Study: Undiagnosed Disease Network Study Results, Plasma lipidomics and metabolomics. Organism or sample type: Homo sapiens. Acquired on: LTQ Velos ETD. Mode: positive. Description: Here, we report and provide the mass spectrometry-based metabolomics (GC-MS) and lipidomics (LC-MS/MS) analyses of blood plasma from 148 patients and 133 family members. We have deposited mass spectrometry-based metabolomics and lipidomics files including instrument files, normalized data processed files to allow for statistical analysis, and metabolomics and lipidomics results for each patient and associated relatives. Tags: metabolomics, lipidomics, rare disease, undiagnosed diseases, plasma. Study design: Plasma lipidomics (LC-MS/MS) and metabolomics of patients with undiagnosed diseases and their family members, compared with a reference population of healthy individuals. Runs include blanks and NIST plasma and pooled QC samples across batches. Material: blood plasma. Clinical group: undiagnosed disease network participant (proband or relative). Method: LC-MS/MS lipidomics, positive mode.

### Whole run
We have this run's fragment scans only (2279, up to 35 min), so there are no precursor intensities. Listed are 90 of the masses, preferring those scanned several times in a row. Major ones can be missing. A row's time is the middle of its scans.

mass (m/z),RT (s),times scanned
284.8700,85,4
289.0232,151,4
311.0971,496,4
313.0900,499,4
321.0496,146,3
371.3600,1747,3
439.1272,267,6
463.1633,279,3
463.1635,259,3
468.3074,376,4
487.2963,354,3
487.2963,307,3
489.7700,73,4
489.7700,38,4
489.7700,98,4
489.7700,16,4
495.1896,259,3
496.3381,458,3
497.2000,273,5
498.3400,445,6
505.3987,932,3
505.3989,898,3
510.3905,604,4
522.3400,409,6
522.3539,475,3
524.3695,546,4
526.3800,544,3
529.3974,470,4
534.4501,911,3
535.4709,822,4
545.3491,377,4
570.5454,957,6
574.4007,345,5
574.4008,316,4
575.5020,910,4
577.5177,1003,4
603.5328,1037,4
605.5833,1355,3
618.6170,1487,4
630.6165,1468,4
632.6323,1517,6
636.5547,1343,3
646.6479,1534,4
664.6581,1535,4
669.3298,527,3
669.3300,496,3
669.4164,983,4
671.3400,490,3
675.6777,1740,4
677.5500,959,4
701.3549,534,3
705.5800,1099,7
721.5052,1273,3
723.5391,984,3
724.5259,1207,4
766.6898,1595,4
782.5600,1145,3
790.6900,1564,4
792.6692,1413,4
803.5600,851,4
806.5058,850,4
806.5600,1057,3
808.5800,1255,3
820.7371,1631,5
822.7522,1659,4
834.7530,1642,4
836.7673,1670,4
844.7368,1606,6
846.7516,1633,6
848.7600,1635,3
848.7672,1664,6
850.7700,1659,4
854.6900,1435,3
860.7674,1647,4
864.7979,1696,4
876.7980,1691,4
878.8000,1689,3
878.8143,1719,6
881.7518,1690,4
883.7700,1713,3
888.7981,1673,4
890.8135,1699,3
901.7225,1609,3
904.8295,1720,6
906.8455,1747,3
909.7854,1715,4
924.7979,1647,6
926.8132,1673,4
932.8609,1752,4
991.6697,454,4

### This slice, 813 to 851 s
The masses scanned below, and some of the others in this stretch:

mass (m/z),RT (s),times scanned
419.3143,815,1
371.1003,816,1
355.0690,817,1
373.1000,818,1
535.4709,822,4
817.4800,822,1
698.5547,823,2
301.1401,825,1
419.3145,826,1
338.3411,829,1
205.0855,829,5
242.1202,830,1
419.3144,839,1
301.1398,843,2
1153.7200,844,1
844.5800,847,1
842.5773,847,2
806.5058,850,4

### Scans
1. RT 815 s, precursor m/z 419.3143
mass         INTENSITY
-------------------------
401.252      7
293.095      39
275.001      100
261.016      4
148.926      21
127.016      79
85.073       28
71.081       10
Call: Composition C26H43O4+; not identified further. This scan alone may not settle the call. Some main peaks are unassigned, so the spectrum may be mixed.

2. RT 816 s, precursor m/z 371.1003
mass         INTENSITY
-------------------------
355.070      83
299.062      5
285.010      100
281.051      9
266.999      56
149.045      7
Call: Likely siloxane background ion. This scan alone may not settle the call. Confidence 0.93.

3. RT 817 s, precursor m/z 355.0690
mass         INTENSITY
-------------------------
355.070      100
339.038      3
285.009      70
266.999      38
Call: Likely siloxane background ion. Confidence 0.95.

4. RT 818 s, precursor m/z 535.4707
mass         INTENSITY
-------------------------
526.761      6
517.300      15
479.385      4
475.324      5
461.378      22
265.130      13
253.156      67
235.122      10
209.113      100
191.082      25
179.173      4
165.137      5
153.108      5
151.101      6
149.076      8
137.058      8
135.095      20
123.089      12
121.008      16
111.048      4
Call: Composition C34H63O4+; not identified further. This scan alone may not settle the call.

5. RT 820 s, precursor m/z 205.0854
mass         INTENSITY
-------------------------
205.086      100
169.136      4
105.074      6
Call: Tentative composition C12H13O3+. This scan alone may not settle the call.

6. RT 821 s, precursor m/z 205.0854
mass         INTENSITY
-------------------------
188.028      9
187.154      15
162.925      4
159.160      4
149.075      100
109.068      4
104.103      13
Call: Tentative composition C12H13O3+. This scan alone may not settle the call. Some main peaks are unassigned, so the spectrum may be mixed.

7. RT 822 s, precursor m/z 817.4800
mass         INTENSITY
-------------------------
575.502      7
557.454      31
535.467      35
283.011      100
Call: Composition C40H75NaO13P+; not identified further. This scan alone may not settle the call.

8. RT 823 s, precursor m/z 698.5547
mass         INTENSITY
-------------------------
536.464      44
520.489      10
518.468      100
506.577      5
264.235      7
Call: Composition C40H76NO8+; not identified further. Confidence 0.98. Class: Sphingolipids. This scan alone may not settle the call.
Fragment ions:
m/z 518.468 C34H62O3+•

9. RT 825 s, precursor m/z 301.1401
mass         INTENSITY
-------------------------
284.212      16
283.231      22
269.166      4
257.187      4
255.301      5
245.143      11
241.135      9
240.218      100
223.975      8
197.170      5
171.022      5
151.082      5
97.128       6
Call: Composition C16H22NaO4+; not identified further. This ion alone may not settle the call.

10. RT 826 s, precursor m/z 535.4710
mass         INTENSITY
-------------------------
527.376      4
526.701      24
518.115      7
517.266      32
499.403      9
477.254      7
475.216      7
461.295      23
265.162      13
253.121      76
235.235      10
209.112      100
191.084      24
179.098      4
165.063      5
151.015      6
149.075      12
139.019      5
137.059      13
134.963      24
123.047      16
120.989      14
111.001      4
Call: Composition C34H63O4+; not identified further. This scan alone may not settle the call.

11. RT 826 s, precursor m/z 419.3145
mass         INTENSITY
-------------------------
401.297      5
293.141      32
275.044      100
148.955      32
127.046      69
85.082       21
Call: Composition C26H43O4+; not identified further. This scan alone may not settle the call. Some main peaks are unassigned, so the spectrum may be mixed.

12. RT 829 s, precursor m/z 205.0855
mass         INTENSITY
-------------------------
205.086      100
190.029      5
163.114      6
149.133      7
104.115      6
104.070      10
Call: Tentative composition C12H13O3+. This scan alone may not settle the call.

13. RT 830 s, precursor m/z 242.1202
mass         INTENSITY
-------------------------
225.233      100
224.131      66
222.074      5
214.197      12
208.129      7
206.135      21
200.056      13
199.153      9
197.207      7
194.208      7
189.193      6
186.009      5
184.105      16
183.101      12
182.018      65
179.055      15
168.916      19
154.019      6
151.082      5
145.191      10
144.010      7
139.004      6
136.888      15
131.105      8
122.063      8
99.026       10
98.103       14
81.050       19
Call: Tentative composition C12H20NO2S+. This scan alone may not settle the call. Some main peaks are unassigned, so the spectrum may be mixed.

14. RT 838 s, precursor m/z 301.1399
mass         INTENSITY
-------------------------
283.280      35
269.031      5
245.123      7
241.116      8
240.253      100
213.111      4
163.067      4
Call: Tentative composition C16H22NaO4+. This scan alone may not settle the call.

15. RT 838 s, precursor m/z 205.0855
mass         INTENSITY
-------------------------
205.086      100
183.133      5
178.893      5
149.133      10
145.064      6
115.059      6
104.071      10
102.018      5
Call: Tentative composition C12H13O3+. This scan alone may not settle the call.

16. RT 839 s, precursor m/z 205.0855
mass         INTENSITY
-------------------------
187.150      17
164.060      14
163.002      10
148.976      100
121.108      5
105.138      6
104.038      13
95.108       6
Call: Composition C12H13O3+; not identified further. This scan alone may not settle the call. Some main peaks are unassigned, so the spectrum may be mixed.

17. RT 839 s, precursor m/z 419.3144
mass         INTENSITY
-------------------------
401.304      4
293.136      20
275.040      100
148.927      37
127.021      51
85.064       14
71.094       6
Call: Composition C26H43O4+; not identified further. This scan alone may not settle the call. Some main peaks are unassigned, so the spectrum may be mixed.

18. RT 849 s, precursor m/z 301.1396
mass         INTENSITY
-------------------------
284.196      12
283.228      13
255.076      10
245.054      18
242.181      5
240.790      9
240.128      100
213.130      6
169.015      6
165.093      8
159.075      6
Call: Tentative composition C16H22NaO4+. This scan alone may not settle the call.

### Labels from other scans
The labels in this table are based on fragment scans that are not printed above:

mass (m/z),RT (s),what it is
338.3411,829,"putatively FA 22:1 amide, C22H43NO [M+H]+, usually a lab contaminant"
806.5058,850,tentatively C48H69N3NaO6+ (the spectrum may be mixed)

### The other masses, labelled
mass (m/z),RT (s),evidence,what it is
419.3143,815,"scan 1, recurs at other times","probably C26H43O4+ (the spectrum may be mixed) (perhaps background, or a peak's tail)"
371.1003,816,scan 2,probably a siloxane background ion
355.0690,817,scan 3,probably a siloxane background ion
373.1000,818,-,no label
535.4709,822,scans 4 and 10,probably C34H63O4+
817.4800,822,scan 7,probably C40H75NaO13P+
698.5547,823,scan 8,probably C40H76NO8+
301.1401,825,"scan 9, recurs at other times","probably C16H22NaO4+ (perhaps background, or a peak's tail)"
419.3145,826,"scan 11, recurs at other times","probably C26H43O4+ (the spectrum may be mixed) (perhaps background, or a peak's tail)"
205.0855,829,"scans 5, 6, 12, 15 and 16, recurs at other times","tentatively C12H13O3+ (perhaps background, or a peak's tail)"
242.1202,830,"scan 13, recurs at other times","tentatively C12H20NO2S+ (the spectrum may be mixed) (perhaps background, or a peak's tail)"
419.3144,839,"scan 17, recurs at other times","probably C26H43O4+ (the spectrum may be mixed) (perhaps background, or a peak's tail)"
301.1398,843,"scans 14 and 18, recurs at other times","tentatively C16H22NaO4+ (perhaps background, or a peak's tail)"
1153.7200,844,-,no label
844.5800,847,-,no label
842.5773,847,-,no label